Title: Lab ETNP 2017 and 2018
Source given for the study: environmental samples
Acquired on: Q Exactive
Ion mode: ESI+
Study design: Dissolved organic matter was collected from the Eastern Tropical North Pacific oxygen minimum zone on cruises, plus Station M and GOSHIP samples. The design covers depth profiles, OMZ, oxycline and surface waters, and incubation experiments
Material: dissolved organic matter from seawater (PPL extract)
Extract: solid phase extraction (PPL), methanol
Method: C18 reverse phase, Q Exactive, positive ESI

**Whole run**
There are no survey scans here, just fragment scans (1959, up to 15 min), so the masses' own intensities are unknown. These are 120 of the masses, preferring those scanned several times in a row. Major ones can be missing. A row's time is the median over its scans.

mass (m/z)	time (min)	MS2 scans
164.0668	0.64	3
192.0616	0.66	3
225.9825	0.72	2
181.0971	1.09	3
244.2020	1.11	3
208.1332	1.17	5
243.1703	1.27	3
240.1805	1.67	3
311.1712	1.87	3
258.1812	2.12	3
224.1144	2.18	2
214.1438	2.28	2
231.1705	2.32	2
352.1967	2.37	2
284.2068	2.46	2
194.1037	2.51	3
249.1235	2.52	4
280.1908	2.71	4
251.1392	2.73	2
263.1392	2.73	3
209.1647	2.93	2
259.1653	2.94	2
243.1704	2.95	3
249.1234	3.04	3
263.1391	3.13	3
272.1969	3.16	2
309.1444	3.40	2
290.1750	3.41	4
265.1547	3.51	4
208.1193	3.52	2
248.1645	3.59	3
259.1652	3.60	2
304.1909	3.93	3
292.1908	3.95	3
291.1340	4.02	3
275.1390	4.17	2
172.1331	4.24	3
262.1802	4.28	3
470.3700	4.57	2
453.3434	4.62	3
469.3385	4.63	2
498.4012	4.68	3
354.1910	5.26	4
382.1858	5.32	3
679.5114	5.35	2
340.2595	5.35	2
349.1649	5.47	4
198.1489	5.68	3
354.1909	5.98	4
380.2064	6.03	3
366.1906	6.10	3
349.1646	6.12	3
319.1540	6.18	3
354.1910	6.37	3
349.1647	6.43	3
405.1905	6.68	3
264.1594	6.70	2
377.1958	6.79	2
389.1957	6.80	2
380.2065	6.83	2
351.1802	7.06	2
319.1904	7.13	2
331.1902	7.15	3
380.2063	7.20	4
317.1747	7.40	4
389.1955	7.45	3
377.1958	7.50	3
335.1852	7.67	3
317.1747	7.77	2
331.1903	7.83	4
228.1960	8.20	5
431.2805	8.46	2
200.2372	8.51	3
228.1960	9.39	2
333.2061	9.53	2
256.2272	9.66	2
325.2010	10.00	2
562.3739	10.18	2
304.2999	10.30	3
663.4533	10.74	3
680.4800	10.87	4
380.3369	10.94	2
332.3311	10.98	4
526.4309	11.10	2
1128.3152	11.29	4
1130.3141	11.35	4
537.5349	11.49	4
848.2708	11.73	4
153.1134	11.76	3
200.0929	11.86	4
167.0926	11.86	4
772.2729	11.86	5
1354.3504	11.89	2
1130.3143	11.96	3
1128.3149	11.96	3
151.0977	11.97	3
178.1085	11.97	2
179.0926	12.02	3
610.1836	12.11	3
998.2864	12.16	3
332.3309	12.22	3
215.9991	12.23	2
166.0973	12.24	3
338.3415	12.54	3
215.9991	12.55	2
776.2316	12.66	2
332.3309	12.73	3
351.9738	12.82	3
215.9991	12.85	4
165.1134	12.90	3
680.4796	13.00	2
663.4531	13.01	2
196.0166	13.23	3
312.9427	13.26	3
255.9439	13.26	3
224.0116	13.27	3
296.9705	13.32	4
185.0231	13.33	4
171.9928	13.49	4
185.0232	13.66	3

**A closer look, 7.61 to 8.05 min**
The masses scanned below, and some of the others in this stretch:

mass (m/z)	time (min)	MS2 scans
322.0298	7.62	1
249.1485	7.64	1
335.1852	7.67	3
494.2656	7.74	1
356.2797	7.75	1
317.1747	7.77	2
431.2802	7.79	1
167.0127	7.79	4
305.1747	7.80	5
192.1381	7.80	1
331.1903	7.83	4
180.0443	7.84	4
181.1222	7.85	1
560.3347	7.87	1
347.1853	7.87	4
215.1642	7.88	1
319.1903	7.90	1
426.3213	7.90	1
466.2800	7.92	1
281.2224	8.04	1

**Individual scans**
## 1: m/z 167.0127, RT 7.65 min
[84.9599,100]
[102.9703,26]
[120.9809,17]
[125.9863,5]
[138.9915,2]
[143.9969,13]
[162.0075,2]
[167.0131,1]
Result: Likely inorganic or metal-containing ion. Confidence 0.80.

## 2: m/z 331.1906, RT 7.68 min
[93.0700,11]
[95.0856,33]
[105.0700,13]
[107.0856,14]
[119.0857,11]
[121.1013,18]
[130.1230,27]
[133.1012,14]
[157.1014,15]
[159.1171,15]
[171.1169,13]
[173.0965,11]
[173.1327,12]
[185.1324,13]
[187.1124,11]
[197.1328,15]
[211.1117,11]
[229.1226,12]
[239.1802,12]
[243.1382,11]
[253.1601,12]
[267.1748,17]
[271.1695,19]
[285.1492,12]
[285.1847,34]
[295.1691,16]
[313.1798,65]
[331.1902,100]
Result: Composition C20H27O4+; not identified further. Confidence 0.99.
Peaks: 331.1902 precursor | 313.1798 C20H25O3+ (H2O lost) | 295.1691 C20H23O2+ (2 H2O lost) | 285.1847 C19H25O2+ (CH2O2 lost) | 285.1492 C18H21O3+ (C2H6O lost) | 271.1695 C18H23O2+ (C2H4O2 lost) | 267.1748 C19H23O+ (CH2O2 + H2O lost) | 243.1382 C16H19O2+ (C4H8O2 lost) | 239.1802 C18H23+ (C2H4O4 lost) | 229.1226 C15H17O2+ (C5H10O2 lost) | 211.1117 C15H15O+ (C5H12O3 lost) | 197.1328 C15H17+ (C5H10O4 lost) | 187.1124 C13H15O+ (C7H12O3 lost) | 185.1324 C14H17+ (C6H10O4 lost) | 173.1327 C13H17+ (C7H10O4 lost) | 173.0965 C12H13O+ (C8H14O3 lost) | 171.1169 C13H15+ (C7H12O4 lost) | 159.1171 C12H15+ (C8H12O4 lost) | 157.1014 C12H13+ (C8H14O4 lost) | 133.1012 C10H13+ (C10H14O4 lost) | 121.1013 C9H13+ | 119.0857 C9H11+ | 107.0856 C8H11+ | 105.0700 C8H9+ | 95.0856 C7H11+ | 93.0700 C7H9+

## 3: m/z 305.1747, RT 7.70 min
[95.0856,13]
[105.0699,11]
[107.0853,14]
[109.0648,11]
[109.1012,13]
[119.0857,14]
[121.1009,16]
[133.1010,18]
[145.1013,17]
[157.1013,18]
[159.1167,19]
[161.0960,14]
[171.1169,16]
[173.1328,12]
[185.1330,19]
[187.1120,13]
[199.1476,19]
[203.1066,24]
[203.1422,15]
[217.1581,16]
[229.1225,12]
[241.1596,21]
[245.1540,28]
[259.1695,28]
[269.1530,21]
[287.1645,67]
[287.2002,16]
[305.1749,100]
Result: Composition C18H25O4+; not identified further. Confidence 1.00.
Ranked candidates for C18H24O4 [M+H]+: C=C1CCC(C2CC(=O)OC2=O)C(=O)CCC2C1CC2(C)C (7%) | CC(C=CC1(O)C(C)=C(C2CC2)C(=O)CC1(C)C)=CC(=O)O (4%) | other (89%)
Peaks: 305.1749 precursor | 287.1645 C18H23O3+ (H2O lost) | 269.1530 C18H21O2+ (2 H2O lost) | 259.1695 C17H23O2+ (CH2O2 lost) | 245.1540 C16H21O2+ (C2H4O2 lost) | 241.1596 C17H21O+ (CH2O2 + H2O lost) | 229.1225 C15H17O2+ (C3H8O2 lost) | 217.1581 C15H21O+ (C3H4O3 lost) | 203.1422 C14H19O+ (C4H6O3 lost) | 203.1066 C13H15O2+ (C5H10O2 lost) | 199.1476 C15H19+ (C3H6O4 lost) | 187.1120 C13H15O+ (C5H10O3 lost) | 185.1330 C14H17+ (C4H8O4 lost) | 173.1328 C13H17+ (C5H8O4 lost) | 171.1169 C13H15+ (C5H10O4 lost) | 161.0960 C11H13O+ (C7H12O3 lost) | 159.1167 C12H15+ (C6H10O4 lost) | 157.1013 C12H13+ (C6H12O4 lost) | 145.1013 C11H13+ (C7H12O4 lost) | 133.1010 C10H13+ (C8H12O4 lost) | 121.1009 C9H13+ (C9H12O4 lost) | 119.0857 C9H11+ (C9H14O4 lost) | 109.1012 C8H13+ (C10H12O4 lost) | 109.0648 C7H9O+ (C11H16O3 lost) | 107.0853 C8H11+ (C10H14O4 lost) | 105.0699 C8H9+ | 95.0856 C7H11+

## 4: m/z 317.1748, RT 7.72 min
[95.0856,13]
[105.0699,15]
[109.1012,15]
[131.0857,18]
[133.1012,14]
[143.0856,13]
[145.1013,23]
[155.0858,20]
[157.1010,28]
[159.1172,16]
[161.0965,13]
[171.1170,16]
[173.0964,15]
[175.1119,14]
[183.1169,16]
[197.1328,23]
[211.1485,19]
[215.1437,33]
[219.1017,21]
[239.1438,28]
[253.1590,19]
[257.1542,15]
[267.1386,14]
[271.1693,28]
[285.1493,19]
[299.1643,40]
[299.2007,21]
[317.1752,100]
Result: Composition C19H25O4+; not identified further. Confidence 1.00.
Peaks: 317.1752 precursor | 299.1643 C19H23O3+ (H2O lost) | 285.1493 C18H21O3+ (CH4O lost) | 271.1693 C18H23O2+ (CH2O2 lost) | 267.1386 C18H19O2+ | 257.1542 C17H21O2+ (C2H4O2 lost) | 253.1590 C18H21O+ (CH2O2 + H2O lost) | 239.1438 C17H19O+ (C2H6O3 lost) | 219.1017 C13H15O3+ (C6H10O lost) | 215.1437 C15H19O+ (C4H6O3 lost) | 211.1485 C16H19+ (C3H6O4 lost) | 197.1328 C15H17+ (C4H8O4 lost) | 183.1169 C14H15+ (C5H10O4 lost) | 175.1119 C12H15O+ (C7H10O3 lost) | 173.0964 C12H13O+ (C7H12O3 lost) | 171.1170 C13H15+ (C6H10O4 lost) | 161.0965 C11H13O+ (C8H12O3 lost) | 159.1172 C12H15+ (C7H10O4 lost) | 157.1010 C12H13+ (C7H12O4 lost) | 155.0858 C12H11+ (C7H14O4 lost) | 145.1013 C11H13+ (C8H12O4 lost) | 143.0856 C11H11+ (C8H14O4 lost) | 133.1012 C10H13+ (C9H12O4 lost) | 131.0857 C10H11+ (C9H14O4 lost) | 109.1012 C8H13+ | 105.0699 C8H9+ | 95.0856 C7H11+

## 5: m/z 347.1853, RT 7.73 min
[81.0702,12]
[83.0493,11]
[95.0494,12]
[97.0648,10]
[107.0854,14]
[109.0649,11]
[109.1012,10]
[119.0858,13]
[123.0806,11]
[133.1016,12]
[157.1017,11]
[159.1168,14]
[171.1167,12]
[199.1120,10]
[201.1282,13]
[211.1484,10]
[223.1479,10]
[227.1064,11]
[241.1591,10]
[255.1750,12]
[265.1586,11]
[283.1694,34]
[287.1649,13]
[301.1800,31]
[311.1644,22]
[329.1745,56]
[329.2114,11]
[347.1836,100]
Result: Composition C20H27O5+; not identified further. Confidence 1.00.
Peaks: 347.1836 precursor | 329.1745 C20H25O4+ (H2O lost) | 311.1644 C20H23O3+ (2 H2O lost) | 301.1800 C19H25O3+ (CH2O2 lost) | 287.1649 C18H23O3+ (C2H4O2 lost) | 283.1694 C19H23O2+ (CH2O2 + H2O lost) | 265.1586 C19H21O+ | 255.1750 C18H23O+ (C2H4O4 lost) | 241.1591 C17H21O+ (C3H6O4 lost) | 227.1064 C15H15O2+ (C5H12O3 lost) | 223.1479 C17H19+ (C3H8O5 lost) | 211.1484 C16H19+ (C4H8O5 lost) | 201.1282 C14H17O+ (C6H10O4 lost) | 199.1120 C14H15O+ (C6H12O4 lost) | 171.1167 C13H15+ (C7H12O5 lost) | 159.1168 C12H15+ (C8H12O5 lost) | 157.1017 C12H13+ (C8H14O5 lost) | 133.1016 C10H13+ | 123.0806 C8H11O+ | 119.0858 C9H11+ | 109.1012 C8H13+ | 109.0649 C7H9O+ | 107.0854 C8H11+ | 97.0648 C6H9O+ | 95.0494 C6H7O+ | 83.0493 C5H7O+ | 81.0702 C6H9+

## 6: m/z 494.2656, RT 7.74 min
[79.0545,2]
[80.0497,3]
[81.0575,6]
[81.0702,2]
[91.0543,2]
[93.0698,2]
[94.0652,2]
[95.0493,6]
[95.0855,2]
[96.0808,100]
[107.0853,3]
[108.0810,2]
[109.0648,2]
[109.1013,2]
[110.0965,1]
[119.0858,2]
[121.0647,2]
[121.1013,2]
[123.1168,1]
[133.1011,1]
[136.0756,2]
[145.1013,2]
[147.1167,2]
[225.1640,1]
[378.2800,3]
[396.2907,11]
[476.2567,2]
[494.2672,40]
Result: Ranked ion formulas (unconfirmed): C26H41NO6P+ 0.68; C28H36N3O5+ 0.14. If right, neutral C26H40NO6P, [M+H]+. Under C26H41NO6P+: assigned product ions: 396.2907 C26H38NO2+, 96.0808 C6H10N+, 95.0493 C6H7O+.

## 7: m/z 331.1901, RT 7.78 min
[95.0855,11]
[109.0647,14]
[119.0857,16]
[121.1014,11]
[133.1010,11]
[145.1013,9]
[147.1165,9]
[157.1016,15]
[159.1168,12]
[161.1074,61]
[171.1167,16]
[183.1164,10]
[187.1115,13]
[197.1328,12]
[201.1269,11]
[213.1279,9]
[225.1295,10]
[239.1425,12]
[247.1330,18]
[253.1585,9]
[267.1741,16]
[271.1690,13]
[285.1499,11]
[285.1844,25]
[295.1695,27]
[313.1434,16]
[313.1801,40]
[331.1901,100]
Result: Composition C20H27O4+; not identified further. Confidence 1.00.
Peaks: 331.1901 precursor | 313.1801 C20H25O3+ (H2O lost) | 295.1695 C20H23O2+ (2 H2O lost) | 285.1844 C19H25O2+ (CH2O2 lost) | 271.1690 C18H23O2+ (C2H4O2 lost) | 267.1741 C19H23O+ (CH2O2 + H2O lost) | 253.1585 C18H21O+ (C2H6O3 lost) | 247.1330 C15H19O3+ (C5H8O lost) | 239.1425 C17H19O+ (C3H8O3 lost) | 213.1279 C15H17O+ (C5H10O3 lost) | 201.1269 C14H17O+ (C6H10O3 lost) | 197.1328 C15H17+ (C5H10O4 lost) | 187.1115 C13H15O+ (C7H12O3 lost) | 183.1164 C14H15+ (C6H12O4 lost) | 171.1167 C13H15+ (C7H12O4 lost) | 159.1168 C12H15+ (C8H12O4 lost) | 157.1016 C12H13+ (C8H14O4 lost) | 147.1165 C11H15+ (C9H12O4 lost) | 145.1013 C11H13+ (C9H14O4 lost) | 133.1010 C10H13+ (C10H14O4 lost) | 121.1014 C9H13+ | 119.0857 C9H11+ | 109.0647 C7H9O+ | 95.0855 C7H11+

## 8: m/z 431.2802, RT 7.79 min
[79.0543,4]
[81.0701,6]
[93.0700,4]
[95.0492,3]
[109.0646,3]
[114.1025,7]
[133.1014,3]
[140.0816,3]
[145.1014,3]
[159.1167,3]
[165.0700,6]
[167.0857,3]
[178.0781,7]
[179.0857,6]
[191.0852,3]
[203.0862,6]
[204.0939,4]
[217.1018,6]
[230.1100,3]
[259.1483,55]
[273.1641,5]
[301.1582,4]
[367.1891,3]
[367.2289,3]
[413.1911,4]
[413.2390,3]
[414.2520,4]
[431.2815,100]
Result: C27H35N4O+ fits the precursor's mass; [M+H]+ of C27H34N4O. Structure not assigned.
Peaks: 431.2815 precursor | 301.1582 C22H21O+ (C5H14N4 lost) | 273.1641 C21H21+ (C6H14N4O lost) | 259.1483 C20H19+ (C7H16N4O lost) | 217.1018 C17H13+ | 203.0862 C16H11+ | 191.0852 C15H11+ | 179.0857 C14H11+ | 178.0781 C14H10+• | 167.0857 C13H11+ | 165.0700 C13H9+ | 159.1167 C12H15+ | 145.1014 C11H13+ | 140.0816 C6H10N3O+ | 133.1014 C10H13+ | 114.1025 C5H12N3+ | 109.0646 C7H9O+ | 95.0492 C6H7O+ | 93.0700 C7H9+ | 81.0701 C6H9+ | 79.0543 C6H7+

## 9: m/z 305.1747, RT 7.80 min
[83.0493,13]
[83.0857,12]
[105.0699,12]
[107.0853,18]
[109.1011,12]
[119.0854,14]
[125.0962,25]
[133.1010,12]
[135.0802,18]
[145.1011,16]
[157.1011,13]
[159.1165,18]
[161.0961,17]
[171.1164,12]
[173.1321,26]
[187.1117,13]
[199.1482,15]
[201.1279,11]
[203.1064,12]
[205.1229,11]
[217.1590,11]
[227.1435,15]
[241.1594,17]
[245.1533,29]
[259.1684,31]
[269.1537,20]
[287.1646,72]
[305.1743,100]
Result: Composition C18H25O4+; not identified further. Confidence 1.00.
Peaks: 305.1743 precursor | 287.1646 C18H23O3+ (H2O lost) | 269.1537 C18H21O2+ (2 H2O lost) | 259.1684 C17H23O2+ (CH2O2 lost) | 245.1533 C16H21O2+ (C2H4O2 lost) | 241.1594 C17H21O+ (CH2O2 + H2O lost) | 227.1435 C16H19O+ (C2H6O3 lost) | 217.1590 C15H21O+ (C3H4O3 lost) | 205.1229 C13H17O2+ (C5H8O2 lost) | 203.1064 C13H15O2+ (C5H10O2 lost) | 201.1279 C14H17O+ (C4H8O3 lost) | 199.1482 C15H19+ (C3H6O4 lost) | 187.1117 C13H15O+ (C5H10O3 lost) | 173.1321 C13H17+ (C5H8O4 lost) | 171.1164 C13H15+ (C5H10O4 lost) | 161.0961 C11H13O+ (C7H12O3 lost) | 159.1165 C12H15+ (C6H10O4 lost) | 157.1011 C12H13+ (C6H12O4 lost) | 145.1011 C11H13+ (C7H12O4 lost) | 135.0802 C9H11O+ (C9H14O3 lost) | 133.1010 C10H13+ (C8H12O4 lost) | 125.0962 C8H13O+ (C10H12O3 lost) | 119.0854 C9H11+ (C9H14O4 lost) | 109.1011 C8H13+ (C10H12O4 lost) | 107.0853 C8H11+ (C10H14O4 lost) | 105.0699 C8H9+ | 83.0857 C6H11+ | 83.0493 C5H7O+

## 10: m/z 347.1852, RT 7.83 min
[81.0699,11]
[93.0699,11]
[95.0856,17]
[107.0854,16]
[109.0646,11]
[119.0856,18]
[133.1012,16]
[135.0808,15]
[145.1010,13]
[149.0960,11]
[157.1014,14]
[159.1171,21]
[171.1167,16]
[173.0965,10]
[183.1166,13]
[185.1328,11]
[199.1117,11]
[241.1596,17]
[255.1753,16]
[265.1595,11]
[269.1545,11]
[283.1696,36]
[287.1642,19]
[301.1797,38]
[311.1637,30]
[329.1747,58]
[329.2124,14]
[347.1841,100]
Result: Composition C20H27O5+; not identified further. Confidence 1.00.
Peaks: 347.1841 precursor | 329.1747 C20H25O4+ (H2O lost) | 311.1637 C20H23O3+ (2 H2O lost) | 301.1797 C19H25O3+ (CH2O2 lost) | 287.1642 C18H23O3+ (C2H4O2 lost) | 283.1696 C19H23O2+ (CH2O2 + H2O lost) | 269.1545 C18H21O2+ (C2H6O3 lost) | 265.1595 C19H21O+ | 255.1753 C18H23O+ (C2H4O4 lost) | 241.1596 C17H21O+ (C3H6O4 lost) | 199.1117 C14H15O+ (C6H12O4 lost) | 185.1328 C14H17+ (C6H10O5 lost) | 183.1166 C14H15+ (C6H12O5 lost) | 173.0965 C12H13O+ (C8H14O4 lost) | 171.1167 C13H15+ (C7H12O5 lost) | 159.1171 C12H15+ (C8H12O5 lost) | 157.1014 C12H13+ (C8H14O5 lost) | 149.0960 C10H13O+ (C10H14O4 lost) | 145.1010 C11H13+ | 135.0808 C9H11O+ | 133.1012 C10H13+ | 119.0856 C9H11+ | 109.0646 C7H9O+ | 107.0854 C8H11+ | 95.0856 C7H11+ | 93.0699 C7H9+ | 81.0699 C6H9+

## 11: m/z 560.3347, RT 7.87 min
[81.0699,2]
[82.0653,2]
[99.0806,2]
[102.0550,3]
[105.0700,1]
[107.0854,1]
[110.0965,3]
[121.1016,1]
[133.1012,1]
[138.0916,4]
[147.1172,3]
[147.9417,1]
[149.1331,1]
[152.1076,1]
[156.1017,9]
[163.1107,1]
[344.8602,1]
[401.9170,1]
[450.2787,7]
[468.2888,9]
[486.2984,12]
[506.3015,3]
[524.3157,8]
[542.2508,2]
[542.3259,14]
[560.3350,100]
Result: Ranked ion formulas (unconfirmed): C33H47NNaO5+ 0.10. Fragments with one fitting formula: 156.1017 C8H14NO2+, 152.1076 C9H14NO+, 149.1331 C11H17+, 147.1172 C11H15+, 138.0916 C8H12NO+, 133.1012 C10H13+, 121.1016 C9H13+, 110.0965 C7H12N+, 107.0854 C8H11+, 105.0700 C8H9+, 102.0550 C4H8NO2+, 99.0806 C6H11O+, 82.0653 C5H8N+, 81.0699 C6H9+.

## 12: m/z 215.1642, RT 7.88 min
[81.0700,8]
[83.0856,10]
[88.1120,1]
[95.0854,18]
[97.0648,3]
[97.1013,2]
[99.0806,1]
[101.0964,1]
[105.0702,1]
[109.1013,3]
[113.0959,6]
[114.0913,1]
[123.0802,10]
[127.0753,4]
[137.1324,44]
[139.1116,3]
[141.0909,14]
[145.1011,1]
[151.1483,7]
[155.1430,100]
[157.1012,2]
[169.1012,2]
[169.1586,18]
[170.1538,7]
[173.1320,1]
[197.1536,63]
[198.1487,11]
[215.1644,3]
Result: C12H23O3+; most likely C12H22O3 as [M+H]+. No structure assigned. Confidence 0.97.
Peaks: 215.1644 precursor | 197.1536 C12H21O2+ (H2O lost) | 169.1586 C11H21O+ (CH2O2 lost) | 155.1430 C10H19O+ (C2H4O2 lost) | 151.1483 C11H19+ (CH2O2 + H2O lost) | 141.0909 C8H13O2+ (C4H10O lost) | 137.1324 C10H17+ (C2H6O3 lost) | 127.0753 C7H11O2+ (C5H12O lost) | 113.0959 C7H13O+ (C5H10O2 lost) | 95.0854 C7H11+ (C5H12O3 lost) | 83.0856 C6H11+ (C6H12O3 lost) | 81.0700 C6H9+ (C6H14O3 lost)

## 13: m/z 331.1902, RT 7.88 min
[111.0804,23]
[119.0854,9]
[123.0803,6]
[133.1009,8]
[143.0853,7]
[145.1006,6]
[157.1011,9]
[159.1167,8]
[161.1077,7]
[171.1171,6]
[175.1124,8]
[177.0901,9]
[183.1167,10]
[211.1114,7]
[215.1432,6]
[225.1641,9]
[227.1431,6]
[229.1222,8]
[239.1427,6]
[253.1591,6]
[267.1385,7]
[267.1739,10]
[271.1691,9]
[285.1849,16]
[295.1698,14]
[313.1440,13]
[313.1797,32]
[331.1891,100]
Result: Composition C20H27O4+; not identified further. Confidence 1.00.
Peaks: 331.1891 precursor | 313.1797 C20H25O3+ (H2O lost) | 295.1698 C20H23O2+ (2 H2O lost) | 285.1849 C19H25O2+ (CH2O2 lost) | 271.1691 C18H23O2+ (C2H4O2 lost) | 267.1739 C19H23O+ (CH2O2 + H2O lost) | 267.1385 C18H19O2+ | 253.1591 C18H21O+ (C2H6O3 lost) | 239.1427 C17H19O+ (C3H8O3 lost) | 229.1222 C15H17O2+ (C5H10O2 lost) | 227.1431 C16H19O+ (C4H8O3 lost) | 225.1641 C17H21+ (C3H6O4 lost) | 215.1432 C15H19O+ (C5H8O3 lost) | 211.1114 C15H15O+ (C5H12O3 lost) | 183.1167 C14H15+ (C6H12O4 lost) | 175.1124 C12H15O+ (C8H12O3 lost) | 171.1171 C13H15+ (C7H12O4 lost) | 159.1167 C12H15+ (C8H12O4 lost) | 157.1011 C12H13+ (C8H14O4 lost) | 145.1006 C11H13+ (C9H14O4 lost) | 143.0853 C11H11+ (C9H16O4 lost) | 133.1009 C10H13+ (C10H14O4 lost) | 123.0803 C8H11O+ | 119.0854 C9H11+ | 111.0804 C7H11O+

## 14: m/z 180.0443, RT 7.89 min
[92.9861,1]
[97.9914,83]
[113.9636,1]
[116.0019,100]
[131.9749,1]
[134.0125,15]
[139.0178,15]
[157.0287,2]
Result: Probably not a sample metabolite as such: calcium adduct ion, CaC6H10N3O+. Confidence 0.90.

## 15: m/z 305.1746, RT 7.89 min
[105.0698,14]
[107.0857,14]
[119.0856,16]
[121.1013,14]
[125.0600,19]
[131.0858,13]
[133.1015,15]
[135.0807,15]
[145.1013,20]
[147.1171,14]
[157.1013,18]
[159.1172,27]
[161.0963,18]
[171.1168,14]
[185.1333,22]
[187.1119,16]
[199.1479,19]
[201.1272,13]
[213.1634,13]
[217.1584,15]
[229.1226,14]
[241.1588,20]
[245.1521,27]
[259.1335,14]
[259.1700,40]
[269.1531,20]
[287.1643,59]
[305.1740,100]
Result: Composition C18H25O4+; not identified further. Confidence 1.00.
Peaks: 305.1740 precursor | 287.1643 C18H23O3+ (H2O lost) | 269.1531 C18H21O2+ (2 H2O lost) | 259.1700 C17H23O2+ (CH2O2 lost) | 259.1335 C16H19O3+ (C2H6O lost) | 241.1588 C17H21O+ (CH2O2 + H2O lost) | 229.1226 C15H17O2+ (C3H8O2 lost) | 217.1584 C15H21O+ (C3H4O3 lost) | 213.1634 C16H21+ (C2H4O4 lost) | 201.1272 C14H17O+ (C4H8O3 lost) | 199.1479 C15H19+ (C3H6O4 lost) | 187.1119 C13H15O+ (C5H10O3 lost) | 185.1333 C14H17+ (C4H8O4 lost) | 171.1168 C13H15+ (C5H10O4 lost) | 161.0963 C11H13O+ (C7H12O3 lost) | 159.1172 C12H15+ (C6H10O4 lost) | 157.1013 C12H13+ (C6H12O4 lost) | 147.1171 C11H15+ (C7H10O4 lost) | 145.1013 C11H13+ (C7H12O4 lost) | 135.0807 C9H11O+ (C9H14O3 lost) | 133.1015 C10H13+ (C8H12O4 lost) | 131.0858 C10H11+ (C8H14O4 lost) | 125.0600 C7H9O2+ (C11H16O2 lost) | 121.1013 C9H13+ (C9H12O4 lost) | 119.0856 C9H11+ (C9H14O4 lost) | 107.0857 C8H11+ (C10H14O4 lost) | 105.0698 C8H9+

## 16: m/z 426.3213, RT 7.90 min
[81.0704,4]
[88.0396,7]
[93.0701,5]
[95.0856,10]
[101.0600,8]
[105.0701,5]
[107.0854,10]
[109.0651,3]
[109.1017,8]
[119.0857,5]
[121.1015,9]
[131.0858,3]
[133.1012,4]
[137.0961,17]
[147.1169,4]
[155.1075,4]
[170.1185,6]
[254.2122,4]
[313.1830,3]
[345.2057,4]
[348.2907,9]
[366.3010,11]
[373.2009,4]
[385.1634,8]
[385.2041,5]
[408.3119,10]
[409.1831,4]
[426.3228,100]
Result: Composition C24H44NO5+; not identified further. Confidence 1.00.
Peaks: 426.3228 precursor | 408.3119 C24H42NO4+ (H2O lost) | 366.3010 C22H40NO3+ (C2H4O2 lost) | 348.2907 C22H38NO2+ (C2H6O3 lost) | 254.2122 C15H28NO2+ (C9H16O3 lost) | 170.1185 C9H16NO2+ | 155.1075 C9H15O2+ | 147.1169 C11H15+ | 137.0961 C9H13O+ | 133.1012 C10H13+ | 131.0858 C10H11+ | 121.1015 C9H13+ | 119.0857 C9H11+ | 109.1017 C8H13+ | 109.0651 C7H9O+ | 107.0854 C8H11+ | 105.0701 C8H9+ | 101.0600 C5H9O2+ | 95.0856 C7H11+ | 93.0701 C7H9+ | 88.0396 C3H6NO2+ | 81.0704 C6H9+

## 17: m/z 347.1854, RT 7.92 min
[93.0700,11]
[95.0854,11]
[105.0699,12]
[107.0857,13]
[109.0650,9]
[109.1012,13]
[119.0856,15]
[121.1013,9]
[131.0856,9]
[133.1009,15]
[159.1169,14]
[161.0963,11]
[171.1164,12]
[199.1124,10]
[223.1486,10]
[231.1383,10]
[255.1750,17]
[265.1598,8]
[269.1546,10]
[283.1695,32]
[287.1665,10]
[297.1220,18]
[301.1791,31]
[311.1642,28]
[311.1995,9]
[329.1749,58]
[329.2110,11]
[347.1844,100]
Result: Composition C20H27O5+; not identified further. Confidence 1.00.
Peaks: 347.1844 precursor | 329.1749 C20H25O4+ (H2O lost) | 311.1642 C20H23O3+ (2 H2O lost) | 301.1791 C19H25O3+ (CH2O2 lost) | 283.1695 C19H23O2+ (CH2O2 + H2O lost) | 269.1546 C18H21O2+ (C2H6O3 lost) | 265.1598 C19H21O+ | 255.1750 C18H23O+ (C2H4O4 lost) | 231.1383 C15H19O2+ (C5H8O3 lost) | 223.1486 C17H19+ (C3H8O5 lost) | 199.1124 C14H15O+ (C6H12O4 lost) | 171.1164 C13H15+ (C7H12O5 lost) | 161.0963 C11H13O+ (C9H14O4 lost) | 159.1169 C12H15+ (C8H12O5 lost) | 133.1009 C10H13+ | 131.0856 C10H11+ | 121.1013 C9H13+ | 119.0856 C9H11+ | 109.1012 C8H13+ | 109.0650 C7H9O+ | 107.0857 C8H11+ | 105.0699 C8H9+ | 95.0854 C7H11+ | 93.0700 C7H9+

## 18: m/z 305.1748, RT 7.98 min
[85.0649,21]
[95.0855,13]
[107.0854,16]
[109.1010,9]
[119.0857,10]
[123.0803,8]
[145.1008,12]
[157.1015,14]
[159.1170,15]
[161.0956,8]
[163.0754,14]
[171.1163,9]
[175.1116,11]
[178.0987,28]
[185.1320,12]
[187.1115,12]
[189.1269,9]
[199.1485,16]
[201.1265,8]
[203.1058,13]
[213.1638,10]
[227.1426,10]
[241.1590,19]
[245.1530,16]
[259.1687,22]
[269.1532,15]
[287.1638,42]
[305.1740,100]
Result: Composition C18H25O4+; not identified further. Confidence 1.00.
Peaks: 305.1740 precursor | 287.1638 C18H23O3+ (H2O lost) | 269.1532 C18H21O2+ (2 H2O lost) | 259.1687 C17H23O2+ (CH2O2 lost) | 245.1530 C16H21O2+ (C2H4O2 lost) | 241.1590 C17H21O+ (CH2O2 + H2O lost) | 227.1426 C16H19O+ (C2H6O3 lost) | 213.1638 C16H21+ (C2H4O4 lost) | 203.1058 C13H15O2+ (C5H10O2 lost) | 201.1265 C14H17O+ (C4H8O3 lost) | 199.1485 C15H19+ (C3H6O4 lost) | 189.1269 C13H17O+ (C5H8O3 lost) | 187.1115 C13H15O+ (C5H10O3 lost) | 185.1320 C14H17+ (C4H8O4 lost) | 178.0987 C11H14O2+• | 175.1116 C12H15O+ (C6H10O3 lost) | 171.1163 C13H15+ (C5H10O4 lost) | 163.0754 C10H11O2+ (C8H14O2 lost) | 161.0956 C11H13O+ (C7H12O3 lost) | 159.1170 C12H15+ (C6H10O4 lost) | 157.1015 C12H13+ (C6H12O4 lost) | 145.1008 C11H13+ (C7H12O4 lost) | 123.0803 C8H11O+ (C10H14O3 lost) | 119.0857 C9H11+ (C9H14O4 lost) | 109.1010 C8H13+ (C10H12O4 lost) | 107.0854 C8H11+ (C10H14O4 lost) | 95.0855 C7H11+ | 85.0649 C5H9O+

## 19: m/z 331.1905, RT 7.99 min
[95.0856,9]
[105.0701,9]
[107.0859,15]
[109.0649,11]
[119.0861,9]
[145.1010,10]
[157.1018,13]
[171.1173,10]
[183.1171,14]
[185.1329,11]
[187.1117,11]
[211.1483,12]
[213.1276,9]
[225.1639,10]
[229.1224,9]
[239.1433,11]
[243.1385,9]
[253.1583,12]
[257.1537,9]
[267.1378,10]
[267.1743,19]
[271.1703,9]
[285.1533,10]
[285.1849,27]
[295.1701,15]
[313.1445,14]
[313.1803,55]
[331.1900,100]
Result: Composition C20H27O4+; not identified further. Confidence 1.00.
Peaks: 331.1900 precursor | 313.1803 C20H25O3+ (H2O lost) | 295.1701 C20H23O2+ (2 H2O lost) | 285.1849 C19H25O2+ (CH2O2 lost) | 271.1703 C18H23O2+ (C2H4O2 lost) | 267.1743 C19H23O+ (CH2O2 + H2O lost) | 267.1378 C18H19O2+ | 257.1537 C17H21O2+ (C3H6O2 lost) | 253.1583 C18H21O+ (C2H6O3 lost) | 243.1385 C16H19O2+ (C4H8O2 lost) | 239.1433 C17H19O+ (C3H8O3 lost) | 229.1224 C15H17O2+ (C5H10O2 lost) | 225.1639 C17H21+ (C3H6O4 lost) | 213.1276 C15H17O+ (C5H10O3 lost) | 211.1483 C16H19+ (C4H8O4 lost) | 187.1117 C13H15O+ (C7H12O3 lost) | 185.1329 C14H17+ (C6H10O4 lost) | 183.1171 C14H15+ (C6H12O4 lost) | 171.1173 C13H15+ (C7H12O4 lost) | 157.1018 C12H13+ (C8H14O4 lost) | 145.1010 C11H13+ (C9H14O4 lost) | 119.0861 C9H11+ | 109.0649 C7H9O+ | 107.0859 C8H11+ | 105.0701 C8H9+ | 95.0856 C7H11+

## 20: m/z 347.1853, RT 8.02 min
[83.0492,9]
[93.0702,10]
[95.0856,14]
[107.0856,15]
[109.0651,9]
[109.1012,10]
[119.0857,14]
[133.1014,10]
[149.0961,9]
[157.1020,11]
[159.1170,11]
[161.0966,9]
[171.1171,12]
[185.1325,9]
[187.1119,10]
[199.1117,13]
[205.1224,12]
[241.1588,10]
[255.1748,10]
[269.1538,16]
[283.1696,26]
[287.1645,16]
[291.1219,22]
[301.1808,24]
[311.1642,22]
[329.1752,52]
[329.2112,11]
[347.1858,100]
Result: Composition C20H27O5+; not identified further. Confidence 1.00.
Peaks: 347.1858 precursor | 329.1752 C20H25O4+ (H2O lost) | 311.1642 C20H23O3+ (2 H2O lost) | 301.1808 C19H25O3+ (CH2O2 lost) | 291.1219 C16H19O5+ (C4H8 lost) | 287.1645 C18H23O3+ (C2H4O2 lost) | 283.1696 C19H23O2+ (CH2O2 + H2O lost) | 269.1538 C18H21O2+ (C2H6O3 lost) | 255.1748 C18H23O+ (C2H4O4 lost) | 241.1588 C17H21O+ (C3H6O4 lost) | 205.1224 C13H17O2+ (C7H10O3 lost) | 199.1117 C14H15O+ (C6H12O4 lost) | 187.1119 C13H15O+ (C7H12O4 lost) | 185.1325 C14H17+ (C6H10O5 lost) | 171.1171 C13H15+ (C7H12O5 lost) | 161.0966 C11H13O+ (C9H14O4 lost) | 159.1170 C12H15+ (C8H12O5 lost) | 157.1020 C12H13+ (C8H14O5 lost) | 149.0961 C10H13O+ (C10H14O4 lost) | 133.1014 C10H13+ | 119.0857 C9H11+ | 109.1012 C8H13+ | 109.0651 C7H9O+ | 107.0856 C8H11+ | 95.0856 C7H11+ | 93.0702 C7H9+ | 83.0492 C5H7O+

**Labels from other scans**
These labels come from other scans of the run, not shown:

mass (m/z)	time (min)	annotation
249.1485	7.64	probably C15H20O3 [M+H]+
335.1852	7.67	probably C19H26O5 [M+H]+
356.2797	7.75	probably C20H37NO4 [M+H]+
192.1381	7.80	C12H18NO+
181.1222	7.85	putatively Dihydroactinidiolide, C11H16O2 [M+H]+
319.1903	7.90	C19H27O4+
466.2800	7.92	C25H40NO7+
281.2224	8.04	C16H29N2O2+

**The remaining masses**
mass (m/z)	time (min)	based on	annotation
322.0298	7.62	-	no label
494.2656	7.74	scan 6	no label
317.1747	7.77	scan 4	C19H25O4+
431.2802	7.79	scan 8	probably C27H34N4O [M+H]+
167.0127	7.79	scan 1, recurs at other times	probably an inorganic or metal-containing ion (perhaps background, or a peak's tail)
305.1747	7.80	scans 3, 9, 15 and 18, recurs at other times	C18H25O4+ (perhaps background, or a peak's tail)
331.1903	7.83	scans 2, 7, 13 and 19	C20H27O4+
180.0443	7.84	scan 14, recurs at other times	probably a calcium adduct ion (perhaps background, or a peak's tail)
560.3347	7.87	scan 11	no label
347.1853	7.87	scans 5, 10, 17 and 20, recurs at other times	C20H27O5+ (perhaps background, or a peak's tail)
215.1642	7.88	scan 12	probably C12H22O3 [M+H]+
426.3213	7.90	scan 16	C24H44NO5+